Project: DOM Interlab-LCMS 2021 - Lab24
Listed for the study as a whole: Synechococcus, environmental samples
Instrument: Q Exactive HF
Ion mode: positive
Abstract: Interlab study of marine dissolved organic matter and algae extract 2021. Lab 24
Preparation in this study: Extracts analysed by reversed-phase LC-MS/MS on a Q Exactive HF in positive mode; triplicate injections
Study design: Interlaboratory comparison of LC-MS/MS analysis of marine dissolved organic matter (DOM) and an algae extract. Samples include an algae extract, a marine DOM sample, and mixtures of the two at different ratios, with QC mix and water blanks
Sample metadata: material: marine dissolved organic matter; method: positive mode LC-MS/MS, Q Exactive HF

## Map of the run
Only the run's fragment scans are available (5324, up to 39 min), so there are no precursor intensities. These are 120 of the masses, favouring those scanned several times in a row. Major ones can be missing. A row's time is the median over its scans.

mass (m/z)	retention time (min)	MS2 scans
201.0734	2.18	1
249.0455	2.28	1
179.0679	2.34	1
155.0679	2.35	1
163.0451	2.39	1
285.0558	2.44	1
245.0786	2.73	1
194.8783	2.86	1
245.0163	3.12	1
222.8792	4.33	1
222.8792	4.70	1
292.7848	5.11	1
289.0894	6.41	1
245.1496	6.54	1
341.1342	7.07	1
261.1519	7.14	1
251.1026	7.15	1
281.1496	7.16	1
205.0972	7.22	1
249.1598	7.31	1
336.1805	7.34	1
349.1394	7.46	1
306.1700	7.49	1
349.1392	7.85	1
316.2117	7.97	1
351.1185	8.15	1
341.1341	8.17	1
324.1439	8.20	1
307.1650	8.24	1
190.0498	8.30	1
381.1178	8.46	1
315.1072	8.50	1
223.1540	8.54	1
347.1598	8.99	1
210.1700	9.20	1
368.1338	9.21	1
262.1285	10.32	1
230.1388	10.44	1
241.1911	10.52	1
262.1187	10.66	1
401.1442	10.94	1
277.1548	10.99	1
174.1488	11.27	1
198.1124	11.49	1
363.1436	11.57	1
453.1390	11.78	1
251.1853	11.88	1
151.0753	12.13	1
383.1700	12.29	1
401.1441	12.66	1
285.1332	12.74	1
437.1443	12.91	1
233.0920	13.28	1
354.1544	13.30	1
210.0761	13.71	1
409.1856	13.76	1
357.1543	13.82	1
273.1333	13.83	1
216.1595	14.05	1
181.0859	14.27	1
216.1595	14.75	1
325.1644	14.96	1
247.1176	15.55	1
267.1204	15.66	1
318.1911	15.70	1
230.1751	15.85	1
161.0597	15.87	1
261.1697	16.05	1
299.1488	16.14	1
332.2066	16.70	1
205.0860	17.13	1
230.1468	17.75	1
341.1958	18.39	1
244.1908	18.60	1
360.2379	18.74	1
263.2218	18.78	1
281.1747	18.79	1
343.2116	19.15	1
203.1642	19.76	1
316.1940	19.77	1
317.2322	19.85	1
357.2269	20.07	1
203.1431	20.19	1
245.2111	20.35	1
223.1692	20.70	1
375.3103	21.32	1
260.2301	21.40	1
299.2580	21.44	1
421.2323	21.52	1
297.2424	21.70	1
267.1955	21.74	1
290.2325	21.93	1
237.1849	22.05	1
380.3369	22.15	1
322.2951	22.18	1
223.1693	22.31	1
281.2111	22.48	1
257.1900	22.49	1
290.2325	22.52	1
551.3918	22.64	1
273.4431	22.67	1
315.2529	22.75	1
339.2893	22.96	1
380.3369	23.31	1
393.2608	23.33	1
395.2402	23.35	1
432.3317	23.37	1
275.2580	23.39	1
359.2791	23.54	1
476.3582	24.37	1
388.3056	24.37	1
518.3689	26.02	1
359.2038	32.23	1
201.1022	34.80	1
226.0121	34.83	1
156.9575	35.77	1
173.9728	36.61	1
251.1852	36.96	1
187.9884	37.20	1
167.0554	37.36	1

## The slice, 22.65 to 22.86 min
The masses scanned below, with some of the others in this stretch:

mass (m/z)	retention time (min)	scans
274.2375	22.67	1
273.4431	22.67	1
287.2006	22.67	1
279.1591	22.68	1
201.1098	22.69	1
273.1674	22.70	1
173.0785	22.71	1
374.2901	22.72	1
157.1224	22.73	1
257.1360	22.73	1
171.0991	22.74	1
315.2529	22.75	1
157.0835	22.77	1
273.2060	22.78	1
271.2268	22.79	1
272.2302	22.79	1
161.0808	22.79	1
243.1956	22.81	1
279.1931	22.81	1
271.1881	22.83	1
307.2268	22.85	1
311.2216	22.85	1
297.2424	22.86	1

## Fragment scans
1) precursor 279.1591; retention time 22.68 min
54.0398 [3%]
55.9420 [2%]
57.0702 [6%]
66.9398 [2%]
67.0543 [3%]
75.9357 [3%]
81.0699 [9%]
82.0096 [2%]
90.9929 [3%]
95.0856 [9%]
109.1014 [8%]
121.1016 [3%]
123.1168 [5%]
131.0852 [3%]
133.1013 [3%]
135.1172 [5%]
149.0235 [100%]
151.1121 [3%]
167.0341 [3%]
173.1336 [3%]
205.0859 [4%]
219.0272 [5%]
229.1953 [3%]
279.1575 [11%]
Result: C16H23O4+; most likely C16H22O4 as [M+H]+. No structure assigned. Confidence 0.96. Likely class: Benzene and substituted derivatives.
Peaks:
279.1575: precursor
205.0859: C12H13O3+
149.0235: C8H5O3+
135.1172: C10H15+
123.1168: C9H15+
109.1014: C8H13+
95.0856: C7H11+
81.0699: C6H9+
57.0702: C4H9+

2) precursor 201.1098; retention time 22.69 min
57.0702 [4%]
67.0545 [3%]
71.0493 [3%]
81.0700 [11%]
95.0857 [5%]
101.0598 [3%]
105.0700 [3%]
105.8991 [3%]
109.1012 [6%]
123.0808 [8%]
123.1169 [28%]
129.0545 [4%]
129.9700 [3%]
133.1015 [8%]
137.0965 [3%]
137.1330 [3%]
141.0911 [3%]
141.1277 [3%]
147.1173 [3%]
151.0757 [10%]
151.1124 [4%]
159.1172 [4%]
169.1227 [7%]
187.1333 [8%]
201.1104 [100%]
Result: Tentative composition C8H18NaO4+. This spectrum alone may not be enough to confirm it.

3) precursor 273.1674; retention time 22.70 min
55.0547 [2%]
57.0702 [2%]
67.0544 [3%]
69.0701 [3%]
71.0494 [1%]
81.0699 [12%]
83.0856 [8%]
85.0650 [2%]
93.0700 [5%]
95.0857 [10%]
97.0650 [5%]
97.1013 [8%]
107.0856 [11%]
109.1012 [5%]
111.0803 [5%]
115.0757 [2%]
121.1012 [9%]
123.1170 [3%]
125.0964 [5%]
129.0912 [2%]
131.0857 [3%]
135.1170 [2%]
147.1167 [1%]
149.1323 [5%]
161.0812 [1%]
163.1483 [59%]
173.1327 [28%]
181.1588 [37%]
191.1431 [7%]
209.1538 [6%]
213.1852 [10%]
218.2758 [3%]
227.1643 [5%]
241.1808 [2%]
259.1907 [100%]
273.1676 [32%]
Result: Fragments with one fitting formula: 173.1327 C13H17+, 163.1483 C12H19+, 121.1012 C9H13+, 107.0856 C8H11+, 97.1013 C7H13+, 95.0857 C7H11+, 83.0856 C6H11+, 81.0699 C6H9+. Formula: undetermined. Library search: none.

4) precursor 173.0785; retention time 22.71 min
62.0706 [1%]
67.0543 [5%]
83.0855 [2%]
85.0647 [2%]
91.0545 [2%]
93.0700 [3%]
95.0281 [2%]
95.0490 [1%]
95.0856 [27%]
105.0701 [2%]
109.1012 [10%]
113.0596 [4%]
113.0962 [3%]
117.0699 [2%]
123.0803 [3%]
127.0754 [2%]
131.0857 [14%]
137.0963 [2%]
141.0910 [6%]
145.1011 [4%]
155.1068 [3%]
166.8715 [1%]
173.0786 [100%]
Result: Tentative composition C6H14NaO4+. This spectrum alone may not be enough to confirm it.

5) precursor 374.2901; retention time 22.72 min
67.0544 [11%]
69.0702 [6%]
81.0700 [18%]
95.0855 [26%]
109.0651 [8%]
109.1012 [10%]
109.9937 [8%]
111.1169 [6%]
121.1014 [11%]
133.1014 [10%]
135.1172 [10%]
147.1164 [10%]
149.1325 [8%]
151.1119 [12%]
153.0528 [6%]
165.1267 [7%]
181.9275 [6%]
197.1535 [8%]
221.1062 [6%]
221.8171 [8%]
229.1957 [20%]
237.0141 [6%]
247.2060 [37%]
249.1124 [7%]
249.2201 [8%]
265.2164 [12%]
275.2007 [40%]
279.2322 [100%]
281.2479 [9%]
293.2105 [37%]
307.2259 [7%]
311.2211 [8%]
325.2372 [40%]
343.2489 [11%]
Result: C20H40NO5+; most likely C20H36O5 as [M+NH4]+. No structure assigned. Confidence 0.96.
Peaks:
343.2489: C19H35O5+
325.2372: C19H33O4+
311.2211: C18H31O4+
293.2105: C18H29O3+
281.2479: C18H33O2+
279.2322: C18H31O2+
275.2007: C18H27O2+
265.2164: C17H29O2+
247.2060: C17H27O+
229.1957: C17H25+
197.1535: C12H21O2+
165.1267: C11H17O+
151.1119: C10H15O+
149.1325: C11H17+
147.1164: C11H15+
135.1172: C10H15+
133.1014: C10H13+
121.1014: C9H13+
111.1169: C8H15+
109.1012: C8H13+
109.0651: C7H9O+
95.0855: C7H11+
81.0700: C6H9+
69.0702: C5H9+
67.0544: C5H7+

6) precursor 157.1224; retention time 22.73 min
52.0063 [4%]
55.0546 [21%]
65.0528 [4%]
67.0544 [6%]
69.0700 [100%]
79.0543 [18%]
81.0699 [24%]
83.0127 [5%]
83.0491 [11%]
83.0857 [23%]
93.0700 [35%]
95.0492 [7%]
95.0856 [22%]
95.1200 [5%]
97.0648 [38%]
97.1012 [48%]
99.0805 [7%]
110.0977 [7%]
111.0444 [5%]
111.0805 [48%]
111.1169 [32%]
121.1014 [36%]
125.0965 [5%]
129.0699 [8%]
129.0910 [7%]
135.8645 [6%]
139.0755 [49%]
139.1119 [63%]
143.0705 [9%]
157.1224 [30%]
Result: C9H17O2+; most likely C9H16O2 as [M+H]+. No structure assigned. Confidence 0.93. Likely class: Lactones.
Peaks:
157.1224: precursor
139.1119: C9H15O+
129.0910: C7H13O2+
125.0965: C8H13O+
121.1014: C9H13+
111.1169: C8H15+
111.0805: C7H11O+
99.0805: C6H11O+
97.1012: C7H13+
97.0648: C6H9O+
95.0856: C7H11+
95.0492: C6H7O+
93.0700: C7H9+
83.0857: C6H11+
83.0491: C5H7O+
81.0699: C6H9+
79.0543: C6H7+
69.0700: C5H9+
67.0544: C5H7+
55.0546: C4H7+
Ranked candidates for C9H16O2 [M+H]+:
Hept-trans-2-en-1-yl acetate, CCCCC=CCOC(C)=O (3%)
hex-2-en-1-yl propanoate, CCCC=CCOC(=O)CC (3%)
Delta-nonalactone, CCCCC1CCCC(=O)O1 (3%)
Allyl hexanoate, C=CCOC(=O)CCCCC (3%)
not listed (88%)

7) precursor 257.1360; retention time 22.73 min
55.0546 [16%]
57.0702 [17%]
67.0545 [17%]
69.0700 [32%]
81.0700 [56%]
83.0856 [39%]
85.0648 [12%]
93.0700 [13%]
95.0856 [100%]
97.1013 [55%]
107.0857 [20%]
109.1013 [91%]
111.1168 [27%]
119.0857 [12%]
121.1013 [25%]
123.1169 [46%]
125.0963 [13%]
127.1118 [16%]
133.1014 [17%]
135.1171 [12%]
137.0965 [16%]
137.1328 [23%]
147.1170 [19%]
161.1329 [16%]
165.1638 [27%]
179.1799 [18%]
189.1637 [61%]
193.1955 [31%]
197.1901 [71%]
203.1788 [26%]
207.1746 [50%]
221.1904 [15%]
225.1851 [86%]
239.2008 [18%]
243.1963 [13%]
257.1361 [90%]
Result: Fragments with one fitting formula: 147.1170 C11H15+, 133.1014 C10H13+, 127.1118 C8H15O+, 121.1013 C9H13+, 119.0857 C9H11+, 111.1168 C8H15+, 107.0857 C8H11+, 97.1013 C7H13+, 95.0856 C7H11+, 93.0700 C7H9+, 85.0648 C5H9O+, 83.0856 C6H11+, 81.0700 C6H9+, 69.0700 C5H9+, 67.0545 C5H7+, 57.0702 C4H9+, 55.0546 C4H7+. Formula: undetermined. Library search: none.

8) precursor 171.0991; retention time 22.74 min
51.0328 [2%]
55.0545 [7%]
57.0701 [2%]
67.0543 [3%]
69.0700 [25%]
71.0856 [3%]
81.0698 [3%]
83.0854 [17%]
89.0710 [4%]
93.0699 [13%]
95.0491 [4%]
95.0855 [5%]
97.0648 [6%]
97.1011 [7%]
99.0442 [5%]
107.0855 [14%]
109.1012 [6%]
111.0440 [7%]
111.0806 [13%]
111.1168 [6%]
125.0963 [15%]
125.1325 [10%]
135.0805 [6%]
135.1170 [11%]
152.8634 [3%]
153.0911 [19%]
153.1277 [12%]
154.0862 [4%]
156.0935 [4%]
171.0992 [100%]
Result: Fragments with one fitting formula: 111.0440 C6H7O2+, 99.0442 C5H7O2+, 97.0648 C6H9O+, 95.0491 C6H7O+, 71.0856 C5H11+, 57.0701 C4H9+. Formula: undetermined. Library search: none.

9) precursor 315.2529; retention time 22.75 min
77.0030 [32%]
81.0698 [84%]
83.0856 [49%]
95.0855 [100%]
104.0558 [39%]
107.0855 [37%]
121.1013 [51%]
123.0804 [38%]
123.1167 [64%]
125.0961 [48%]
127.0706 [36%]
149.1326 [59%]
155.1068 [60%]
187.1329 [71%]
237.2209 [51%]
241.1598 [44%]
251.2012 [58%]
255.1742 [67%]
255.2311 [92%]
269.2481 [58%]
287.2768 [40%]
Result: C18H35O4+; most likely C18H34O4 as [M+H]+. No structure assigned. Confidence 0.73.
Peaks:
269.2481: C17H33O2+
255.2311: C16H31O2+
251.2012: C16H27O2+
237.2209: C16H29O+
187.1329: C10H19O3+
155.1068: C9H15O2+
149.1326: C11H17+
125.0961: C8H13O+
123.1167: C9H15+
123.0804: C8H11O+
121.1013: C9H13+
107.0855: C8H11+
95.0855: C7H11+
83.0856: C6H11+
81.0698: C6H9+
Ranked candidates for C18H34O4 [M+H]+:
Octadecanedioic acid, O=C(O)CCCCCCCCCCCCCCCCC(=O)O (6%)
not listed (94%)

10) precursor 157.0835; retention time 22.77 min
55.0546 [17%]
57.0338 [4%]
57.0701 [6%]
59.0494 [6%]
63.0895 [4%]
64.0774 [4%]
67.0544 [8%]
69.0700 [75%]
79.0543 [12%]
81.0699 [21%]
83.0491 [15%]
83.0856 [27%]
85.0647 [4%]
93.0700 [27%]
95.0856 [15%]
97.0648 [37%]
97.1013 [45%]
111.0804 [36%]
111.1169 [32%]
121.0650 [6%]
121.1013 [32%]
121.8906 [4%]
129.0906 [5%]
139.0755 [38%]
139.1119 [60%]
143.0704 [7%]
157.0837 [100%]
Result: C6H14NaO3+; most likely C6H14O3 as [M+Na]+. No structure assigned.

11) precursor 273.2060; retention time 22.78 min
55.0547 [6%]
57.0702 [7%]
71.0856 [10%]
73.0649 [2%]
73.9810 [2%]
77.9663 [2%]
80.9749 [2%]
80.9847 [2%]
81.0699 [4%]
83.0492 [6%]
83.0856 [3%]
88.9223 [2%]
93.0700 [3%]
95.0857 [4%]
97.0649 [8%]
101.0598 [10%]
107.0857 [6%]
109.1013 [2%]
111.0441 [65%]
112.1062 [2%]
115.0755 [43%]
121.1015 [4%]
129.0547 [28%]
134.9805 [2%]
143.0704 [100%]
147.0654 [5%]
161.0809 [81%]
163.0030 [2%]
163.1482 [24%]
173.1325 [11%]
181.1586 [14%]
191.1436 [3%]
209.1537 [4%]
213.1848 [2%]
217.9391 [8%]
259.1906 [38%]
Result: C15H29O4+; most likely C15H28O4 as [M+H]+. No structure assigned. Confidence 0.95. Likely class: Fatty Acyls.
Peaks:
259.1906: C14H27O4+
209.1537: C13H21O2+
181.1586: C12H21O+
173.1325: C13H17+
163.1482: C12H19+
161.0809: C7H13O4+
147.0654: C6H11O4+
143.0704: C7H11O3+
129.0547: C6H9O3+
121.1015: C9H13+
115.0755: C6H11O2+
111.0441: C6H7O2+
107.0857: C8H11+
101.0598: C5H9O2+
97.0649: C6H9O+
83.0492: C5H7O+
71.0856: C5H11+
57.0702: C4H9+
55.0547: C4H7+

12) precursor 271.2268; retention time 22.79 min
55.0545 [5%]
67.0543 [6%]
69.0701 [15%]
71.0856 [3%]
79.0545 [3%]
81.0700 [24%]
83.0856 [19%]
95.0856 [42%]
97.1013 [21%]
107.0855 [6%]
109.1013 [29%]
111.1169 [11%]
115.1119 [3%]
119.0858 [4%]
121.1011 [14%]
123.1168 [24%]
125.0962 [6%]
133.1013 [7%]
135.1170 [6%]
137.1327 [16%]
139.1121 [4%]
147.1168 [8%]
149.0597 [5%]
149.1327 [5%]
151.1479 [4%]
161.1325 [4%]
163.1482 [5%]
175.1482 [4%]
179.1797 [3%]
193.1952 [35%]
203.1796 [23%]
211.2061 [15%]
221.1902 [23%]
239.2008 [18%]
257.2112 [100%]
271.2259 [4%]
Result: Ion formula C16H31O3+; adduct and structure open. Confidence 1.00. Likely class: Fatty Acyls.
Peaks:
271.2259: precursor
257.2112: C15H29O3+
239.2008: C15H27O2+
221.1902: C15H25O+
211.2061: C14H27O+
203.1796: C15H23+
193.1952: C14H25+
149.1327: C11H17+
147.1168: C11H15+
139.1121: C9H15O+
137.1327: C10H17+
135.1170: C10H15+
133.1013: C10H13+
125.0962: C8H13O+
123.1168: C9H15+
121.1011: C9H13+
111.1169: C8H15+
109.1013: C8H13+
107.0855: C8H11+
97.1013: C7H13+
95.0856: C7H11+
83.0856: C6H11+
81.0700: C6H9+
69.0701: C5H9+
67.0543: C5H7+
55.0545: C4H7+

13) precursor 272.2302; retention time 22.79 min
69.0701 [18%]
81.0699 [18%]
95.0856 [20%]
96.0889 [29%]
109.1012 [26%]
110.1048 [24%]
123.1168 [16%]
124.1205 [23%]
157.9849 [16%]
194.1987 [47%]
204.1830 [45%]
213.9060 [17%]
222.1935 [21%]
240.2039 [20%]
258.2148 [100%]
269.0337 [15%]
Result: Ion formula C16H31O3+; adduct and structure open. What was isolated is the M+1 isotope of that ion.

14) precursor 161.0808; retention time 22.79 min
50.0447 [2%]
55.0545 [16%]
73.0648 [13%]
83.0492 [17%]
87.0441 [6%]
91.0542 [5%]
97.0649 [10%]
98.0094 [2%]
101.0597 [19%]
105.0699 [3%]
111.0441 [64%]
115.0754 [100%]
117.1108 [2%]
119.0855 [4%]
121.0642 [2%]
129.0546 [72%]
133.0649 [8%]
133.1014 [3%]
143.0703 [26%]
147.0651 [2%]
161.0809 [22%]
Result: Ion formula C7H13O4+; adduct and structure open. Confidence 1.00.
Peaks:
161.0809: precursor
143.0703: C7H11O3+
129.0546: C6H9O3+
115.0754: C6H11O2+
111.0441: C6H7O2+
101.0597: C5H9O2+
97.0649: C6H9O+
87.0441: C4H7O2+
83.0492: C5H7O+
73.0648: C4H9O+
55.0545: C4H7+

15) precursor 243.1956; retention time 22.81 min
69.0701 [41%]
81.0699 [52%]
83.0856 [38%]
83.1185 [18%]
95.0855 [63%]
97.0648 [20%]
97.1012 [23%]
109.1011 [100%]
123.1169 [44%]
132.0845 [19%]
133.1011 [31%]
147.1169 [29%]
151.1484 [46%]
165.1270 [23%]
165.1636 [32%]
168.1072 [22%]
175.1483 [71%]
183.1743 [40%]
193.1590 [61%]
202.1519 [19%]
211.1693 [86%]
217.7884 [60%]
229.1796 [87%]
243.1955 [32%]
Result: C14H27O3+; most likely C14H26O3 as [M+H]+. No structure assigned. Confidence 0.93.
Peaks:
243.1955: precursor
229.1796: C13H25O3+
211.1693: C13H23O2+
193.1590: C13H21O+
183.1743: C12H23O+
175.1483: C13H19+
165.1636: C12H21+
165.1270: C11H17O+
151.1484: C11H19+
147.1169: C11H15+
133.1011: C10H13+
123.1169: C9H15+
109.1011: C8H13+
97.1012: C7H13+
97.0648: C6H9O+
95.0855: C7H11+
83.0856: C6H11+
81.0699: C6H9+
69.0701: C5H9+
Ranked candidates for C14H26O3 [M+H]+:
methyl 11-oxotridecanoate, CCC(=O)CCCCCCCCCC(=O)OC (13%)
not listed (87%)

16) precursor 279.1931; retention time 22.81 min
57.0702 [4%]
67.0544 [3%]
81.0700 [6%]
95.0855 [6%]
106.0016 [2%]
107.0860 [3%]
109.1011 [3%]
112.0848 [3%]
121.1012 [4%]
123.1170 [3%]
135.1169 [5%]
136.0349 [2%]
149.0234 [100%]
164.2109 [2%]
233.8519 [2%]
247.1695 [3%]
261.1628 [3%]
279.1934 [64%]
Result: Ion formula C15H28NaO3+; adduct and structure open. Another ion of the same compound would help confirm this.

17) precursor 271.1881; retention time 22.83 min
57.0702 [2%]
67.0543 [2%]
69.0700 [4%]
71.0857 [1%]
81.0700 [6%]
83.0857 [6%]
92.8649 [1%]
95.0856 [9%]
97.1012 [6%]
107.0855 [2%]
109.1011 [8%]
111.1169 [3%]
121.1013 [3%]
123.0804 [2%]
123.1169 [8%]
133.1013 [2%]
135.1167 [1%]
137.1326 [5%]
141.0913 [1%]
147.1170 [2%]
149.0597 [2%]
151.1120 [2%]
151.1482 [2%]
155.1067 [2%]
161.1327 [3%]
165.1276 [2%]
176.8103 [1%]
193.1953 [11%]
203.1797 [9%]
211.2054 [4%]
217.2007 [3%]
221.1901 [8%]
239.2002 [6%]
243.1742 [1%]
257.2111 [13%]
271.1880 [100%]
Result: Fragments with one fitting formula: 71.0857 C5H11+, 69.0700 C5H9+, 67.0543 C5H7+, 57.0702 C4H9+. Formula: undetermined. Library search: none.

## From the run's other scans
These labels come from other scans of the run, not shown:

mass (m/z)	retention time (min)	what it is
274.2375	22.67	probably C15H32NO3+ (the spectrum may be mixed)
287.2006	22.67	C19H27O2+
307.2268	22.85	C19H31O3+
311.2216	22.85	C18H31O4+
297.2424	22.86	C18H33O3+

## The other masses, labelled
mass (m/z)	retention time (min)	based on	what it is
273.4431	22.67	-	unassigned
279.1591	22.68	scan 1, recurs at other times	probably C16H22O4 [M+H]+ (perhaps background, or a peak's tail)
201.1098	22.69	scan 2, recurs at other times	tentatively C8H18NaO4+ (perhaps background, or a peak's tail)
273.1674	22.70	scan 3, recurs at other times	unassigned (perhaps background, or a peak's tail)
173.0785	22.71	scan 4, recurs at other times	tentatively C6H14NaO4+ (perhaps background, or a peak's tail)
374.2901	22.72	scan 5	probably C20H36O5 [M+NH4]+
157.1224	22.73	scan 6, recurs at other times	probably C9H16O2 [M+H]+ (perhaps background, or a peak's tail)
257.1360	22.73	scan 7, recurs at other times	unassigned (perhaps background, or a peak's tail)
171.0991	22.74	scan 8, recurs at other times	unassigned (perhaps background, or a peak's tail)
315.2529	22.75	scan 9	probably C18H34O4 [M+H]+
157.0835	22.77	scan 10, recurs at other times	probably C6H14O3 [M+Na]+ (perhaps background, or a peak's tail)
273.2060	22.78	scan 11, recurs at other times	probably C15H28O4 [M+H]+ (perhaps background, or a peak's tail)
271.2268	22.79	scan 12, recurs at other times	C16H31O3+ (perhaps background, or a peak's tail)
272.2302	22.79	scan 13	perhaps an isotope peak of C16H31O3+
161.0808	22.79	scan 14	C7H13O4+
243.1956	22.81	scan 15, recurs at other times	probably C14H26O3 [M+H]+ (perhaps background, or a peak's tail)
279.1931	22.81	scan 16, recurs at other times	probably C15H28NaO3+ (perhaps background, or a peak's tail)
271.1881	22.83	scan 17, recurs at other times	unassigned (perhaps background, or a peak's tail)